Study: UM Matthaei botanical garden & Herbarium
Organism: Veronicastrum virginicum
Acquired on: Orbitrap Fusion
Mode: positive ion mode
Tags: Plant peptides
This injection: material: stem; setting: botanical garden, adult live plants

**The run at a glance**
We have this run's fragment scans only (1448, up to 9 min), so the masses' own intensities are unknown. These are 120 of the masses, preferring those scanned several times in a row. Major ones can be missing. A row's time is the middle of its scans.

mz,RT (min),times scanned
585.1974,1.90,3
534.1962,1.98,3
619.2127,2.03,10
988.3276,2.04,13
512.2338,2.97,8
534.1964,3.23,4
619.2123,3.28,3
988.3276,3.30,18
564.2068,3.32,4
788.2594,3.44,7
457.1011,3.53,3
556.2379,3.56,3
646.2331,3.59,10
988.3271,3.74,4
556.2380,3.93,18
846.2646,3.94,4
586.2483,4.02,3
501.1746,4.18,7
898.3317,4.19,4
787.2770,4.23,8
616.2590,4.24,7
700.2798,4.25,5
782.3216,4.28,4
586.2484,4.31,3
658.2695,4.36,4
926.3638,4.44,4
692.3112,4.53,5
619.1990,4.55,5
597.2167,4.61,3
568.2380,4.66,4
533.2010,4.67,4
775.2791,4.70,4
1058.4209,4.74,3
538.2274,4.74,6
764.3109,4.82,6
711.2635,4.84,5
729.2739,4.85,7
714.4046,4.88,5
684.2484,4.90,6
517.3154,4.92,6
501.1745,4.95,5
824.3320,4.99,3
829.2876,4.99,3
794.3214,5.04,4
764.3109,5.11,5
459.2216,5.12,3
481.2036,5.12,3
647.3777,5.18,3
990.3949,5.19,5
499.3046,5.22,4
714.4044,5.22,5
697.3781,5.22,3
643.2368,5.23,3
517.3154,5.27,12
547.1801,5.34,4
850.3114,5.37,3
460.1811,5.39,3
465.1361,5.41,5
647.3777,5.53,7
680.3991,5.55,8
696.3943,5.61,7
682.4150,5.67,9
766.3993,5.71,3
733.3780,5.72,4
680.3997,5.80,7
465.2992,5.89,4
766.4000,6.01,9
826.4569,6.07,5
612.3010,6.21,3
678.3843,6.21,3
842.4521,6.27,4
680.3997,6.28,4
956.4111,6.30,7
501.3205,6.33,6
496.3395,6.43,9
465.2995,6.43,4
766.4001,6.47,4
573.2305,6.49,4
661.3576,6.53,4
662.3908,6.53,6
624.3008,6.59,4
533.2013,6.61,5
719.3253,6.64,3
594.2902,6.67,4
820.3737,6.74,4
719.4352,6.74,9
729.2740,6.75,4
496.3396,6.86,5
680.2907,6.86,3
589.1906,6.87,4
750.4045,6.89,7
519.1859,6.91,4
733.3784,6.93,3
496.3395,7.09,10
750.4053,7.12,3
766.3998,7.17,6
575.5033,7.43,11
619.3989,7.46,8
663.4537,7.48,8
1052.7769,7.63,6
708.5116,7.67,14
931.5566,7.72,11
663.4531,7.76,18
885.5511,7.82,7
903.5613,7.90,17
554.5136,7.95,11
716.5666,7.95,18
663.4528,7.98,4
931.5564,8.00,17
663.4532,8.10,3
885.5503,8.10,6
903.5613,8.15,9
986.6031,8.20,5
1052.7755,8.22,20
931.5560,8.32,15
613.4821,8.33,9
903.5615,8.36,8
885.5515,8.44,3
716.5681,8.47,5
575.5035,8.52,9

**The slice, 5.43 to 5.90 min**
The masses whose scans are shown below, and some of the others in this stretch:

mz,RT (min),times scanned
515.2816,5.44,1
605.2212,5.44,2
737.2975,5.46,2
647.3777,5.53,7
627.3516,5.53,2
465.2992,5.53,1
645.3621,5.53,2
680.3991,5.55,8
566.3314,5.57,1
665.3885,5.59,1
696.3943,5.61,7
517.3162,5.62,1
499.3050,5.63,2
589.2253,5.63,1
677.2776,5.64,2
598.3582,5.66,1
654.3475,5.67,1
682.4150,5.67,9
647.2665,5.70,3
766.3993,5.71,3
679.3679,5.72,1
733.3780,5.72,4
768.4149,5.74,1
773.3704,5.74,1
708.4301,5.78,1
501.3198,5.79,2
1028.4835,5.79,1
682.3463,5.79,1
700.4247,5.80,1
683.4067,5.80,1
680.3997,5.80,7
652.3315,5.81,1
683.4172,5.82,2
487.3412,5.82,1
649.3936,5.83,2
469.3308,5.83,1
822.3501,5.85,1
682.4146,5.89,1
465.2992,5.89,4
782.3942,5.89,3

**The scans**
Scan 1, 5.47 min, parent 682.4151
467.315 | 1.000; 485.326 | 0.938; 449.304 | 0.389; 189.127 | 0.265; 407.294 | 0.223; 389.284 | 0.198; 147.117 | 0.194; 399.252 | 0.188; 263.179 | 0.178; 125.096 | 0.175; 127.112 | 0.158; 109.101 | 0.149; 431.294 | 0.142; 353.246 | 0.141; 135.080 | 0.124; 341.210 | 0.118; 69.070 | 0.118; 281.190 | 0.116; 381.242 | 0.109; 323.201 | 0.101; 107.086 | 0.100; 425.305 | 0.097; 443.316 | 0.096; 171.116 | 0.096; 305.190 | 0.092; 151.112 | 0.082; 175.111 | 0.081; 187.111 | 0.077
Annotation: C36H60NO11+; most likely C36H56O11 as [M+NH4]+. No structure assigned. (p = 0.99). Class: Steroids and steroid derivatives.
Assigned peaks: 69.070: C5H9+ | 107.086: C8H11+ | 109.101: C8H13+ | 125.096: C8H13O+ | 127.112: C8H15O+ | 135.080: C9H11O+ | 147.117: C11H15+ | 151.112: C10H15O+ | 171.116: C13H15+ | 175.111: C12H15O+ | 187.111: C13H15O+ | 189.127: C13H17O+ | 263.179: C20H23+ | 281.190: C20H25O+ | 305.190: C22H25O+ | 323.201: C22H27O2+ | 341.210: C22H29O3+ | 353.246: C24H33O2+ | 399.252: C25H35O4+ | 425.305: C28H41O3+ | 443.316: C28H43O4+ | 485.326: C30H45O5+

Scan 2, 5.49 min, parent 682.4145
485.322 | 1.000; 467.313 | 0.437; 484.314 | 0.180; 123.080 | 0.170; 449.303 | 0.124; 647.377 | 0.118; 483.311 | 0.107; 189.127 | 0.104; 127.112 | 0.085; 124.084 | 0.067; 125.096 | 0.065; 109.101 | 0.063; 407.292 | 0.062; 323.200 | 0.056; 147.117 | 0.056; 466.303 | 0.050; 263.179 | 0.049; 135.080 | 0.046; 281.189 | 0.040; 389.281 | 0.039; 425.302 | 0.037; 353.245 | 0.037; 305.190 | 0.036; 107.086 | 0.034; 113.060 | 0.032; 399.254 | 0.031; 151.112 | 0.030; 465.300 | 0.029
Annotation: Composition C36H60NO11+; not identified further. (p = 0.99). Class: Steroids and steroid derivatives.
Assigned peaks: 109.101: C8H13+ | 123.080: C8H11O+ | 125.096: C8H13O+ | 127.112: C8H15O+ | 135.080: C9H11O+ | 147.117: C11H15+ | 189.127: C13H17O+ | 263.179: C20H23+ | 323.200: C22H27O2+ | 466.303: C22H44NO9+ | 484.314: C22H46NO10+ | 647.377: C36H55O10+ loss of H2O + NH3

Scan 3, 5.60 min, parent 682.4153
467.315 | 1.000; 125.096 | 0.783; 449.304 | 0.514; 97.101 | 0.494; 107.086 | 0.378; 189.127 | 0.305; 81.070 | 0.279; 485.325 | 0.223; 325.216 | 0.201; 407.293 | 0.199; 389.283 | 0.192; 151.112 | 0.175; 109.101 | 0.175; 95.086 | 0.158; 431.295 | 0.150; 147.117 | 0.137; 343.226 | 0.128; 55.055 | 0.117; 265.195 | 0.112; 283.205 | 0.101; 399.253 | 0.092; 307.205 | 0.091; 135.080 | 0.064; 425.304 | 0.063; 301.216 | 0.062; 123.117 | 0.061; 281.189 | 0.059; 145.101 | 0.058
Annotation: C36H60NO11+; most likely C36H56O11 as [M+NH4]+. No structure assigned. (p = 0.98). Class: Steroids and steroid derivatives.
Assigned peaks: 55.055: C4H7+ | 81.070: C6H9+ | 95.086: C7H11+ | 97.101: C7H13+ | 107.086: C8H11+ | 109.101: C8H13+ | 123.117: C9H15+ | 125.096: C8H13O+ | 135.080: C9H11O+ | 145.101: C11H13+ | 147.117: C11H15+ | 151.112: C10H15O+ | 189.127: C13H17O+ | 265.195: C20H25+ | 281.189: C20H25O+ | 283.205: C20H27O+ | 301.216: C20H29O2+ | 307.205: C22H27O+ | 325.216: C22H29O2+ | 343.226: C22H31O3+ | 399.253: C25H35O4+ | 425.304: C28H41O3+ | 485.325: C30H45O5+

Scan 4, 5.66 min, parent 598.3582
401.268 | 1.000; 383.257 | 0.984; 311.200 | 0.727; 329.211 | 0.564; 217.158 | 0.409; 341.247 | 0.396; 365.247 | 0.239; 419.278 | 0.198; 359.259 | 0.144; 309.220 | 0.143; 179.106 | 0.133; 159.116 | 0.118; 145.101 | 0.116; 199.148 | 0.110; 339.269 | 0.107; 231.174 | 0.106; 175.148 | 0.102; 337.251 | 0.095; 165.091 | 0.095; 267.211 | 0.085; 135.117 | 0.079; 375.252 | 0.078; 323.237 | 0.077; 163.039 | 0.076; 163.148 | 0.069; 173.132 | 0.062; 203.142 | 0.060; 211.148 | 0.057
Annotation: Best ion formula, uncertain: C31H52NO10+. (p = 0.83).
Assigned peaks: 135.117: C10H15+ | 145.101: C11H13+ | 159.116: C12H15+ | 163.039: C9H7O3+ | 163.148: C12H19+ | 165.091: C10H13O2+ | 173.132: C13H17+ | 175.148: C13H19+ | 179.106: C11H15O2+ | 199.148: C15H19+ | 203.142: C14H19O+ | 211.148: C16H19+ | 217.158: C15H21O+ | 231.174: C16H23O+ | 267.211: C20H27+ | 311.200: C21H27O2+ | 323.237: C23H31O+ | 329.211: C21H29O3+ | 339.269: C24H35O+ | 341.247: C23H33O2+ | 359.259: C23H35O3+ | 375.252: C23H35O4+ | 401.268: C25H37O4+ | 419.278: C25H39O5+

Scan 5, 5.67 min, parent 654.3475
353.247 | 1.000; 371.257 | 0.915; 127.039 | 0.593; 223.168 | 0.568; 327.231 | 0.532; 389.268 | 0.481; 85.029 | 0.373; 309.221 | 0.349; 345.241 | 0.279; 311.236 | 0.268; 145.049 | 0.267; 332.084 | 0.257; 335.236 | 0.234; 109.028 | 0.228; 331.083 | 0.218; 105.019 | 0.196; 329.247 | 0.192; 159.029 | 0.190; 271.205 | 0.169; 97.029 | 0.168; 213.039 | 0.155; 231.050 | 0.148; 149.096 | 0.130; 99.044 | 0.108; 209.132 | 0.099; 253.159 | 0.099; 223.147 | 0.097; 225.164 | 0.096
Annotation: Best ion formula, uncertain: C33H52NO12+. (p = 0.58).
Assigned peaks: 85.029: C4H5O2+ | 97.029: C5H5O2+ | 99.044: C5H7O2+ | 105.019: C3H5O4+ | 109.028: C6H5O2+ | 127.039: C6H7O3+ | 145.049: C6H9O4+ | 149.096: C10H13O+ | 159.029: C6H7O5+ | 209.132: C16H17+ | 213.039: C9H9O6+ | 223.147: C17H19+ | 223.168: C14H23O2+ | 225.164: C17H21+ | 231.050: C9H11O7+ | 253.159: C18H21O+ | 271.205: C19H27O+ | 309.221: C22H29O+ | 311.236: C22H31O+ | 327.231: C22H31O2+ | 329.247: C22H33O2+ | 331.083: C17H15O7+ | 332.084: C9H18NO12+ | 335.236: C24H31O+ | 345.241: C22H33O3+ | 353.247: C24H33O2+ | 371.257: C24H35O3+ | 389.268: C24H37O4+

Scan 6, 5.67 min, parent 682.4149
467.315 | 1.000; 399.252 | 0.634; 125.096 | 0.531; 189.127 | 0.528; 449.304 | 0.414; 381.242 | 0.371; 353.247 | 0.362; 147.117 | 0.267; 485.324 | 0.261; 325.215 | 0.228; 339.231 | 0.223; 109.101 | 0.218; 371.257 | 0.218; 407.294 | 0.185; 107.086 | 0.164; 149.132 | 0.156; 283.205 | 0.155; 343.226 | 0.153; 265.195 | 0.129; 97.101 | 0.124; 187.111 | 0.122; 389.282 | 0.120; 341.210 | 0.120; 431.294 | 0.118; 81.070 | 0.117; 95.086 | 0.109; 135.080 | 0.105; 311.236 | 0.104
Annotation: C36H60NO11+; most likely C36H56O11 as [M+NH4]+. No structure assigned. (p = 1.00). Class: Steroids and steroid derivatives.
Assigned peaks: 81.070: C6H9+ | 95.086: C7H11+ | 97.101: C7H13+ | 107.086: C8H11+ | 109.101: C8H13+ | 125.096: C8H13O+ | 135.080: C9H11O+ | 147.117: C11H15+ | 149.132: C11H17+ | 187.111: C13H15O+ | 189.127: C13H17O+ | 265.195: C20H25+ | 283.205: C20H27O+ | 311.236: C22H31O+ | 325.215: C22H29O2+ | 339.231: C23H31O2+ | 341.210: C22H29O3+ | 343.226: C22H31O3+ | 353.247: C24H33O2+ | 371.257: C24H35O3+ | 399.252: C25H35O4+ | 485.324: C30H45O5+

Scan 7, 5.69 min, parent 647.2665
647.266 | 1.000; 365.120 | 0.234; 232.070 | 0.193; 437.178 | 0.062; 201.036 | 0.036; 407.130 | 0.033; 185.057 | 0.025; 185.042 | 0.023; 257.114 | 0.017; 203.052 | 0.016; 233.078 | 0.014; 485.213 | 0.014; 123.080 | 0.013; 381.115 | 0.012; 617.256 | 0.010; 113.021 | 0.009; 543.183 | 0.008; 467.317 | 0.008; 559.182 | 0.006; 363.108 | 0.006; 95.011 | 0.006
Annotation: C31H44NaO13+; most likely C31H44O13 as [M+Na]+. No structure assigned. (p = 0.97).
Assigned peaks: 123.080: C8H11O+ | 185.042: C6H10NaO5+ | 185.057: C10H10NaO2+ | 201.036: C6H10NaO6+ | 232.070: C11H13NaO4+• | 233.078: C11H14NaO4+ | 257.114: C14H18NaO3+ | 365.120: C16H22NaO8+ | 381.115: C16H22NaO9+ | 407.130: C18H24NaO9+ | 437.178: C20H30NaO9+ | 485.213: C25H34NaO8+ | 617.256: C30H42NaO12+ loss of CH2O | 647.266: C31H44NaO13+ precursor

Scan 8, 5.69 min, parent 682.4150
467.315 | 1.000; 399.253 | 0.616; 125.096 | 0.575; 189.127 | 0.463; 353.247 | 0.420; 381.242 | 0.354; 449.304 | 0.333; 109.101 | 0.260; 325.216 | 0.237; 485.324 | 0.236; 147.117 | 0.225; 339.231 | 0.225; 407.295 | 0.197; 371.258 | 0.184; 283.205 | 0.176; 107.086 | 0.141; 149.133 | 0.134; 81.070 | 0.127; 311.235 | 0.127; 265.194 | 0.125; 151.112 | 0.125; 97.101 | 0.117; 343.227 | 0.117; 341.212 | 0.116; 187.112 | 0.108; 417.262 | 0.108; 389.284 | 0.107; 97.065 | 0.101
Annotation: C36H60NO11+; most likely C36H56O11 as [M+NH4]+. No structure assigned. (p = 1.00). Class: Steroids and steroid derivatives.
Assigned peaks: 81.070: C6H9+ | 97.065: C6H9O+ | 97.101: C7H13+ | 107.086: C8H11+ | 109.101: C8H13+ | 125.096: C8H13O+ | 147.117: C11H15+ | 149.133: C11H17+ | 151.112: C10H15O+ | 187.112: C13H15O+ | 189.127: C13H17O+ | 265.194: C20H25+ | 283.205: C20H27O+ | 325.216: C22H29O2+ | 339.231: C23H31O2+ | 341.212: C22H29O3+ | 343.227: C22H31O3+ | 353.247: C24H33O2+ | 371.258: C24H35O3+ | 399.253: C25H35O4+ | 417.262: C25H37O5+ | 485.324: C30H45O5+

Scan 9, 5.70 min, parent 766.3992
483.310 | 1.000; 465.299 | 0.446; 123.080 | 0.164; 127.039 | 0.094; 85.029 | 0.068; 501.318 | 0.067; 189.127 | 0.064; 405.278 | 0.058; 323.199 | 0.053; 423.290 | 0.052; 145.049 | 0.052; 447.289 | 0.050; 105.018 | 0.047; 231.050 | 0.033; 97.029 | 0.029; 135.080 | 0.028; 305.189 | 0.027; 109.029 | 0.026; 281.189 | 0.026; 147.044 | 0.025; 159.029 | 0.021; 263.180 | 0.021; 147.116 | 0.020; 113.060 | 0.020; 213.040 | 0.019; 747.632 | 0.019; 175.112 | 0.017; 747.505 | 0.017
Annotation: C39H60NO14+; most likely C39H56O14 as [M+NH4]+. No structure assigned. (p = 0.97). Class: Steroids and steroid derivatives.
Assigned peaks: 85.029: C4H5O2+ | 105.018: C3H5O4+ | 123.080: C8H11O+ | 127.039: C6H7O3+ | 145.049: C6H9O4+ | 189.127: C13H17O+ | 323.199: C22H27O2+ | 405.278: C28H37O2+ | 423.290: C28H39O3+ | 447.289: C30H39O3+ | 465.299: C30H41O4+ | 483.310: C30H43O5+

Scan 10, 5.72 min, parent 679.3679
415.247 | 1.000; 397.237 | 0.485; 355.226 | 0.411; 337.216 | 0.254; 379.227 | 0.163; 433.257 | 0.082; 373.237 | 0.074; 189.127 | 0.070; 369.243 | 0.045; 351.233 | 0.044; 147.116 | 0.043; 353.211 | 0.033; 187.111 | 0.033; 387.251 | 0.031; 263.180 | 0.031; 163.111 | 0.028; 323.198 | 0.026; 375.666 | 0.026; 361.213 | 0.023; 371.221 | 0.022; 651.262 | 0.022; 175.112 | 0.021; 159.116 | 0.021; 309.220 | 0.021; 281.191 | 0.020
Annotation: Best ion formula, uncertain: C36H55O12+. (p = 0.87).
Assigned peaks: 147.116: C11H15+ | 189.127: C13H17O+ | 337.216: C23H29O2+ | 351.233: C24H31O2+ | 355.226: C23H31O3+ | 369.243: C24H33O3+ | 373.237: C23H33O4+ | 379.227: C25H31O3+ | 397.237: C25H33O4+ | 415.247: C25H35O5+ | 433.257: C25H37O6+

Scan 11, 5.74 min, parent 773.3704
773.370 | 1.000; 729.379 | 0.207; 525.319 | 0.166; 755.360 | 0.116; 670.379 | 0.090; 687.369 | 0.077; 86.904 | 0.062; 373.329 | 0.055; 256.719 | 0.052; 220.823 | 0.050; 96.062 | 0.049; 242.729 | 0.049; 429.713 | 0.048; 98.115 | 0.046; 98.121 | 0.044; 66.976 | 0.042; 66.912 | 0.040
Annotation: Composition C39H58NaO14+; not identified further. Another ion of the same compound would help confirm this.

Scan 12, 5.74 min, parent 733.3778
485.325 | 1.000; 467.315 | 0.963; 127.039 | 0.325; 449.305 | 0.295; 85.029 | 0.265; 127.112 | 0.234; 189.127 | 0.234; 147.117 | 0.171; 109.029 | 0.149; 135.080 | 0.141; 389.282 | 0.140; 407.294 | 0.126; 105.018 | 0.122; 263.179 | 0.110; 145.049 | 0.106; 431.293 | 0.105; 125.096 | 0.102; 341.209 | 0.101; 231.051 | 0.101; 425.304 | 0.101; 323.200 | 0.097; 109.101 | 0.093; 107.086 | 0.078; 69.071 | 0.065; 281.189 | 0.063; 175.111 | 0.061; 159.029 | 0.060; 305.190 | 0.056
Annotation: C39H57O13+; most likely C39H56O13 as [M+H]+. No structure assigned. (p = 0.98). Class: Steroids and steroid derivatives.
Assigned peaks: 69.071: C5H9+ | 85.029: C4H5O2+ | 105.018: C3H5O4+ | 107.086: C8H11+ | 109.029: C6H5O2+ | 109.101: C8H13+ | 125.096: C8H13O+ | 127.039: C6H7O3+ | 127.112: C8H15O+ | 135.080: C9H11O+ | 145.049: C6H9O4+ | 147.117: C11H15+ | 159.029: C6H7O5+ | 175.111: C12H15O+ | 189.127: C13H17O+ | 231.051: C9H11O7+ | 263.179: C20H23+ | 281.189: C20H25O+ | 305.190: C22H25O+ | 323.200: C22H27O2+ | 407.294: C28H39O2+ | 425.304: C28H41O3+ | 431.293: C30H39O2+ | 449.305: C30H41O3+ | 467.315: C30H43O4+ | 485.325: C30H45O5+

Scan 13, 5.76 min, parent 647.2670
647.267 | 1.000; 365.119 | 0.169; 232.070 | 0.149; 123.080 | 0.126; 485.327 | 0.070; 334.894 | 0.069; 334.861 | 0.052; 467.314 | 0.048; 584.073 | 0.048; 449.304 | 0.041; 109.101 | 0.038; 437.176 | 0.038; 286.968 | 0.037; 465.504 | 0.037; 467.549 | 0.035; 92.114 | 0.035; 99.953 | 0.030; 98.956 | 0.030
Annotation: Composition C31H44NaO13+; not identified further. A better scan would help confirm this.

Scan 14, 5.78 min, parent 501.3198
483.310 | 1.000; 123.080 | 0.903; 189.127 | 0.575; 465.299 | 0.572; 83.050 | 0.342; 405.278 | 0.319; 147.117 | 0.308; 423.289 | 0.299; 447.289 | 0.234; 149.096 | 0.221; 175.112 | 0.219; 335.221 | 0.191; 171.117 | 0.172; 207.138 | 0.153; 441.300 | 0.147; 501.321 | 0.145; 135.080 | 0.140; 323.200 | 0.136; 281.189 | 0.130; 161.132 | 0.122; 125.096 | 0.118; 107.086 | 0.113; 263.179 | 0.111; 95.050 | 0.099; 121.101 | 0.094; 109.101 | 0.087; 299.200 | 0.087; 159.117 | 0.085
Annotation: C30H45O6+; most likely C30H44O6 as [M+H]+. No structure assigned. (p = 0.85). Class: Steroids and steroid derivatives.
Assigned peaks: 83.050: C5H7O+ | 95.050: C6H7O+ | 107.086: C8H11+ | 109.101: C8H13+ | 121.101: C9H13+ | 123.080: C8H11O+ | 125.096: C8H13O+ | 135.080: C9H11O+ | 147.117: C11H15+ | 149.096: C10H13O+ | 159.117: C12H15+ | 161.132: C12H17+ | 171.117: C13H15+ | 175.112: C12H15O+ | 189.127: C13H17O+ | 207.138: C13H19O2+ | 263.179: C20H23+ | 281.189: C20H25O+ | 299.200: C20H27O2+ | 323.200: C22H27O2+ | 335.221: C20H31O4+ | 405.278: C28H37O2+ | 423.289: C28H39O3+ loss of C2H6O3 | 441.300: C28H41O4+ loss of C2H4O2 | 447.289: C30H39O3+ loss of 3 H2O | 465.299: C30H41O4+ loss of 2 H2O | 483.310: C30H43O5+ loss of H2O | 501.321: C30H45O6+ precursor

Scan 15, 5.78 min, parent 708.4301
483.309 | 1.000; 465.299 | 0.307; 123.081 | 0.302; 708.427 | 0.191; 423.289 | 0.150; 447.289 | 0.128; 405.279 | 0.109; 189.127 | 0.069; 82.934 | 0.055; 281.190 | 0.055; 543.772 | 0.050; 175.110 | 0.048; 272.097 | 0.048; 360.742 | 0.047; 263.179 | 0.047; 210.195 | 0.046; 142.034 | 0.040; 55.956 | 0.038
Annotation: Best ion formula, uncertain: C38H62NO11+. (p = 0.53).
Chance of each structure for C38H58O11 [M+NH4]+: 0.35 CC(=O)OC1C(O)CC(C)OC1OC1CC2(C)C3CC=C4C(CC(O)C(O)C4(C)C)C3(C)C(=O)CC2(C)C1C(C)(O)C(=O)C=CC(C)(C)O | 0.65 none of these
Assigned peaks: 123.081: C8H11O+ | 189.127: C13H17O+ | 263.179: C20H23+ | 272.097: C8H18NO9+ | 281.190: C20H25O+ | 423.289: C28H39O3+ | 483.309: C30H43O5+ | 708.427: C38H62NO11+ precursor

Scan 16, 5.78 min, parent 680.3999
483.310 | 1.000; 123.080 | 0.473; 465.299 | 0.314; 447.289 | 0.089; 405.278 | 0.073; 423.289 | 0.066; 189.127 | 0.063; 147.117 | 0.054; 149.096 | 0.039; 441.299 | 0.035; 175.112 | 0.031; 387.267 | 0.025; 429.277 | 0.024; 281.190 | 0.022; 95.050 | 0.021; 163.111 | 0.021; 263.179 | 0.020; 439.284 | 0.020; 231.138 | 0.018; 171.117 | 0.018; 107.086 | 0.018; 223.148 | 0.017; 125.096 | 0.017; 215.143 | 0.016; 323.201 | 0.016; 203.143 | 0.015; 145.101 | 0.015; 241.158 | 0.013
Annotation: C36H58NO11+; most likely C36H54O11 as [M+NH4]+. No structure assigned. (p = 0.99). Class: Steroids and steroid derivatives.
Chance of each structure for C36H54O11 [M+NH4]+: 0.06 PicfeltarraeninX, CC(C)C1=CC(=O)C(C)(C2C(O)CC3(C)C4CC=C5C(CC(OC6OC(CO)C(O)C(O)C6O)C(O)C5(C)C)C4(C)C(=O)CC23C)O1 | 0.05 C=C(C)C=CC(O)C(C)(O)C1C(O)CC2(C)C3CC=C4C(CC(OC5OC(CO)C(O)C(O)C5O)C(=O)C4(C)C)C3(C)C(=O)CC12C (in silico) | 0.04 CC(C)(O)CCC(=O)C(C)(O)C1CCC2(C)C3CC=C4C(C=C(OC5OC(CO)C(O)C(O)C5O)C(=O)C4(C)C)C3(C)C(=O)CC12C | 0.85 none of these
Assigned peaks: 123.080: C8H11O+ | 147.117: C11H15+ | 189.127: C13H17O+ | 423.289: C28H39O3+ | 483.310: C30H43O5+

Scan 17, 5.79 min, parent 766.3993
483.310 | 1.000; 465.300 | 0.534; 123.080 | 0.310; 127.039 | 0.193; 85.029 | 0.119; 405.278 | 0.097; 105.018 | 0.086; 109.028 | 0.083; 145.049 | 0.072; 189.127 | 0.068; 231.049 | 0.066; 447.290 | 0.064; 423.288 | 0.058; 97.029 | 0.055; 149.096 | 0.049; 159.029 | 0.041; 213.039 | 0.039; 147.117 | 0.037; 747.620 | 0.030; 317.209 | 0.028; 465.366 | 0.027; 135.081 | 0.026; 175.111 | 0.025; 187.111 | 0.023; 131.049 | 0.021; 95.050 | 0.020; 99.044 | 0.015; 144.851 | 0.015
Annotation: C39H60NO14+; most likely C39H56O14 as [M+NH4]+. No structure assigned. (p = 0.98). Class: Steroids and steroid derivatives.
Assigned peaks: 85.029: C4H5O2+ | 97.029: C5H5O2+ | 105.018: C3H5O4+ | 109.028: C6H5O2+ | 123.080: C8H11O+ | 127.039: C6H7O3+ | 145.049: C6H9O4+ | 149.096: C10H13O+ | 159.029: C6H7O5+ | 189.127: C13H17O+ | 231.049: C9H11O7+ | 405.278: C28H37O2+ | 423.288: C28H39O3+ | 447.290: C30H39O3+ | 465.300: C30H41O4+ | 483.310: C30H43O5+

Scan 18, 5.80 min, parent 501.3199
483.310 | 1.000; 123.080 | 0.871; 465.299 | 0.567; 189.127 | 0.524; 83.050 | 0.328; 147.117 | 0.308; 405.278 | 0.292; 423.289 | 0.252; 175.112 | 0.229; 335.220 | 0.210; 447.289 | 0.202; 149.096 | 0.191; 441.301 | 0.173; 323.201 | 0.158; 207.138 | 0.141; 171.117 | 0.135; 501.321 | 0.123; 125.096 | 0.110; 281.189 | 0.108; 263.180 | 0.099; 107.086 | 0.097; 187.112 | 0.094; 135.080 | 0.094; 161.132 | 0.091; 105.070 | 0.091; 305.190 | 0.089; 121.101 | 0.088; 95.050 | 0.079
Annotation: C30H45O6+; most likely C30H44O6 as [M+H]+. No structure assigned. (p = 0.85). Class: Steroids and steroid derivatives.
Assigned peaks: 83.050: C5H7O+ | 95.050: C6H7O+ | 105.070: C8H9+ | 107.086: C8H11+ | 121.101: C9H13+ | 123.080: C8H11O+ | 125.096: C8H13O+ | 135.080: C9H11O+ | 147.117: C11H15+ | 149.096: C10H13O+ | 161.132: C12H17+ | 171.117: C13H15+ | 175.112: C12H15O+ | 187.112: C13H15O+ | 189.127: C13H17O+ | 207.138: C13H19O2+ | 263.180: C20H23+ | 281.189: C20H25O+ | 323.201: C22H27O2+ | 405.278: C28H37O2+ | 423.289: C28H39O3+ loss of C2H6O3 | 441.301: C28H41O4+ loss of C2H4O2 | 447.289: C30H39O3+ loss of 3 H2O | 465.299: C30H41O4+ loss of 2 H2O | 483.310: C30H43O5+ loss of H2O | 501.321: C30H45O6+ precursor

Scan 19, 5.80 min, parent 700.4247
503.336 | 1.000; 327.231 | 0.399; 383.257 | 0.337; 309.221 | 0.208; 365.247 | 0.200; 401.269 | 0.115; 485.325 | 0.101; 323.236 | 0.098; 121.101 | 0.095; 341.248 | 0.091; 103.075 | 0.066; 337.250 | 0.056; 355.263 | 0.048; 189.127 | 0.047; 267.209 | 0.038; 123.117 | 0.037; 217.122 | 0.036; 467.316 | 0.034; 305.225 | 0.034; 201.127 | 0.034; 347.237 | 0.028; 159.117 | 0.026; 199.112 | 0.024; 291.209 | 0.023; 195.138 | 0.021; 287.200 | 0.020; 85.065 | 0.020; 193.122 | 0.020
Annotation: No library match. No confident formula. By mass alone: 121.101 C9H13+, 103.075 C5H11O2+.

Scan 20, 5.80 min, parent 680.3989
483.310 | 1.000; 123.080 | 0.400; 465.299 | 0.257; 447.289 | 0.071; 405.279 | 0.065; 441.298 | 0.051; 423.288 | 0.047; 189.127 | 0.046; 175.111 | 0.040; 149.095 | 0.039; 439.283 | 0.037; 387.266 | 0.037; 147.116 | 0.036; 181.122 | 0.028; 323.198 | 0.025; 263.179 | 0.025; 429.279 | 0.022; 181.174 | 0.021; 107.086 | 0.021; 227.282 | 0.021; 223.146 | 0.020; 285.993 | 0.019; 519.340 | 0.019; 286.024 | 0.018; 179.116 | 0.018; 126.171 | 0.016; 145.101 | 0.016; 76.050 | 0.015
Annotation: C36H58NO11+; most likely C36H54O11 as [M+NH4]+. No structure assigned. (p = 0.99). Class: Steroids and steroid derivatives.
Chance of each structure for C36H54O11 [M+NH4]+: 0.06 PicfeltarraeninX, CC(C)C1=CC(=O)C(C)(C2C(O)CC3(C)C4CC=C5C(CC(OC6OC(CO)C(O)C(O)C6O)C(O)C5(C)C)C4(C)C(=O)CC23C)O1 | 0.05 C=C(C)C=CC(O)C(C)(O)C1C(O)CC2(C)C3CC=C4C(CC(OC5OC(CO)C(O)C(O)C5O)C(=O)C4(C)C)C3(C)C(=O)CC12C (in silico) | 0.04 CC(C)(O)CCC(=O)C(C)(O)C1CCC2(C)C3CC=C4C(C=C(OC5OC(CO)C(O)C(O)C5O)C(=O)C4(C)C)C3(C)C(=O)CC12C | 0.85 none of these
Assigned peaks: 123.080: C8H11O+ | 175.111: C12H15O+ | 189.127: C13H17O+ | 423.288: C28H39O3+ | 483.310: C30H43O5+

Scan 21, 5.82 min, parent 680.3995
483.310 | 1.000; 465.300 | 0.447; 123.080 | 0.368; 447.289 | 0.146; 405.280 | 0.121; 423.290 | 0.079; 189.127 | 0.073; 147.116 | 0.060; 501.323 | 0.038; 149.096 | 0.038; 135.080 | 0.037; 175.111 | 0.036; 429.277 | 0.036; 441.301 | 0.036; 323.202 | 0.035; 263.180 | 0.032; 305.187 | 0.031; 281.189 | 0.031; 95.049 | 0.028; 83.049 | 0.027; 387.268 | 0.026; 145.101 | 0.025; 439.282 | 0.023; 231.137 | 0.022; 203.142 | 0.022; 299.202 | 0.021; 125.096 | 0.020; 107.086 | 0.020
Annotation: C36H58NO11+; most likely C36H54O11 as [M+NH4]+. No structure assigned. (p = 0.99). Class: Steroids and steroid derivatives.
Chance of each structure for C36H54O11 [M+NH4]+: 0.06 PicfeltarraeninX, CC(C)C1=CC(=O)C(C)(C2C(O)CC3(C)C4CC=C5C(CC(OC6OC(CO)C(O)C(O)C6O)C(O)C5(C)C)C4(C)C(=O)CC23C)O1 | 0.05 C=C(C)C=CC(O)C(C)(O)C1C(O)CC2(C)C3CC=C4C(CC(OC5OC(CO)C(O)C(O)C5O)C(=O)C4(C)C)C3(C)C(=O)CC12C (in silico) | 0.04 CC(C)(O)CCC(=O)C(C)(O)C1CCC2(C)C3CC=C4C(C=C(OC5OC(CO)C(O)C(O)C5O)C(=O)C4(C)C)C3(C)C(=O)CC12C | 0.85 none of these
Assigned peaks: 123.080: C8H11O+ | 147.116: C11H15+ | 189.127: C13H17O+ | 423.290: C28H39O3+ | 483.310: C30H43O5+

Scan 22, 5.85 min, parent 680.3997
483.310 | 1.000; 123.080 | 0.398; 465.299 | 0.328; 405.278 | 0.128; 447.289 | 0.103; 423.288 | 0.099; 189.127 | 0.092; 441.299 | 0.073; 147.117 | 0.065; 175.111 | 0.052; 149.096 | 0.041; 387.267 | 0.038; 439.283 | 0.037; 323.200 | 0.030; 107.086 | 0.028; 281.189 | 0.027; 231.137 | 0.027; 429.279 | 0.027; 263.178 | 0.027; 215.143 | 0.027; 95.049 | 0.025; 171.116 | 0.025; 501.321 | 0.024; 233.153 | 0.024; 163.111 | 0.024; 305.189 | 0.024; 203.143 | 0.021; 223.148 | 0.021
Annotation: C36H58NO11+; most likely C36H54O11 as [M+NH4]+. No structure assigned. (p = 0.98). Class: Steroids and steroid derivatives.
Chance of each structure for C36H54O11 [M+NH4]+: 0.06 PicfeltarraeninX, CC(C)C1=CC(=O)C(C)(C2C(O)CC3(C)C4CC=C5C(CC(OC6OC(CO)C(O)C(O)C6O)C(O)C5(C)C)C4(C)C(=O)CC23C)O1 | 0.05 C=C(C)C=CC(O)C(C)(O)C1C(O)CC2(C)C3CC=C4C(CC(OC5OC(CO)C(O)C(O)C5O)C(=O)C4(C)C)C3(C)C(=O)CC12C (in silico) | 0.04 CC(C)(O)CCC(=O)C(C)(O)C1CCC2(C)C3CC=C4C(C=C(OC5OC(CO)C(O)C(O)C5O)C(=O)C4(C)C)C3(C)C(=O)CC12C | 0.85 none of these
Assigned peaks: 123.080: C8H11O+ | 147.117: C11H15+ | 149.096: C10H13O+ | 175.111: C12H15O+ | 189.127: C13H17O+ | 423.288: C28H39O3+ | 441.299: C28H41O4+ | 483.310: C30H43O5+

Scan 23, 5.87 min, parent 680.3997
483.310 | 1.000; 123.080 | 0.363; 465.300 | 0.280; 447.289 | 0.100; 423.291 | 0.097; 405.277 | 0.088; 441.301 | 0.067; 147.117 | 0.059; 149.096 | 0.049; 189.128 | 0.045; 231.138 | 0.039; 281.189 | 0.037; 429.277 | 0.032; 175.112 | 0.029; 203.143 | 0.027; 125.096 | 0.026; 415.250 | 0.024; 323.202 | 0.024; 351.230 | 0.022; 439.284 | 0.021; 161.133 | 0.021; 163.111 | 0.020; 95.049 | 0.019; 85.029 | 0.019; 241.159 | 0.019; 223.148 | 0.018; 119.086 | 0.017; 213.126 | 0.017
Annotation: C36H58NO11+; most likely C36H54O11 as [M+NH4]+. No structure assigned. (p = 0.98). Class: Steroids and steroid derivatives.
Chance of each structure for C36H54O11 [M+NH4]+: 0.06 PicfeltarraeninX, CC(C)C1=CC(=O)C(C)(C2C(O)CC3(C)C4CC=C5C(CC(OC6OC(CO)C(O)C(O)C6O)C(O)C5(C)C)C4(C)C(=O)CC23C)O1 | 0.05 C=C(C)C=CC(O)C(C)(O)C1C(O)CC2(C)C3CC=C4C(CC(OC5OC(CO)C(O)C(O)C5O)C(=O)C4(C)C)C3(C)C(=O)CC12C (in silico) | 0.04 CC(C)(O)CCC(=O)C(C)(O)C1CCC2(C)C3CC=C4C(C=C(OC5OC(CO)C(O)C(O)C5O)C(=O)C4(C)C)C3(C)C(=O)CC12C | 0.85 none of these
Assigned peaks: 123.080: C8H11O+ | 147.117: C11H15+ | 149.096: C10H13O+ | 189.128: C13H17O+ | 423.291: C28H39O3+ | 441.301: C28H41O4+ | 483.310: C30H43O5+

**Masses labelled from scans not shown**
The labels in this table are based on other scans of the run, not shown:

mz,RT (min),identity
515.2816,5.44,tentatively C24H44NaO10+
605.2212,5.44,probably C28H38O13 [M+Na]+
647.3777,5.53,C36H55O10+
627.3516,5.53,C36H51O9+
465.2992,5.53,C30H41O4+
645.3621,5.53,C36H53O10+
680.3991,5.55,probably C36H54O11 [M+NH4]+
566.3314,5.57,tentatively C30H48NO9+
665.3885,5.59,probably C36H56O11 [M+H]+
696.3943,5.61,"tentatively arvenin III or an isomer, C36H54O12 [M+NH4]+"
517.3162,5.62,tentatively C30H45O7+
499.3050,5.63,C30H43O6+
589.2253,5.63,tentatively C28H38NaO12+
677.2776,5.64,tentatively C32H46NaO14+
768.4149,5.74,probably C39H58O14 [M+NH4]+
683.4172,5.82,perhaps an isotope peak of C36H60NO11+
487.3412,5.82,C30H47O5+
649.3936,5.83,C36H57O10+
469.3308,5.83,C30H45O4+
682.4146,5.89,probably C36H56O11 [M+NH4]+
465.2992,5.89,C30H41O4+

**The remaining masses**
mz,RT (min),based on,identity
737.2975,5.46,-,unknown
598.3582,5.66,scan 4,tentatively C31H52NO10+
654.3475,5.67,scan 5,tentatively C33H52NO12+
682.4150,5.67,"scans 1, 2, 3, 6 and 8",probably C36H56O11 [M+NH4]+
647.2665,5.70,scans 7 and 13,probably C31H44O13 [M+Na]+
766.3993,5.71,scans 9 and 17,probably C39H56O14 [M+NH4]+
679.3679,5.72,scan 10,tentatively C36H55O12+
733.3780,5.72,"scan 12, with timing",probably [M+H-H2O]+ of the molecule that gives 768.4149 (C39H58O14)
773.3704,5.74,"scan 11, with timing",probably [M+Na]+ of the molecule that gives 768.4149 (C39H58O14)
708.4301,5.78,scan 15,tentatively C38H62NO11+
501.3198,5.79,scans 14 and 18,probably C30H44O6 [M+H]+
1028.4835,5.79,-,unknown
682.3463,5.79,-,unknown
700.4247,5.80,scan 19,unknown
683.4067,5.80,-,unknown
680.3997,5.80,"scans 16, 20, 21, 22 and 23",probably C36H54O11 [M+NH4]+
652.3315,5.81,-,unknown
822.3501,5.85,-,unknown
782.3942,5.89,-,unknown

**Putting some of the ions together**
- At 5.74 min, 3 masses probably come from one molecule, C39H58O14: 768.4149 [M+NH4]+, 773.3704 [M+Na]+ and 733.3780 [M+H-H2O]+.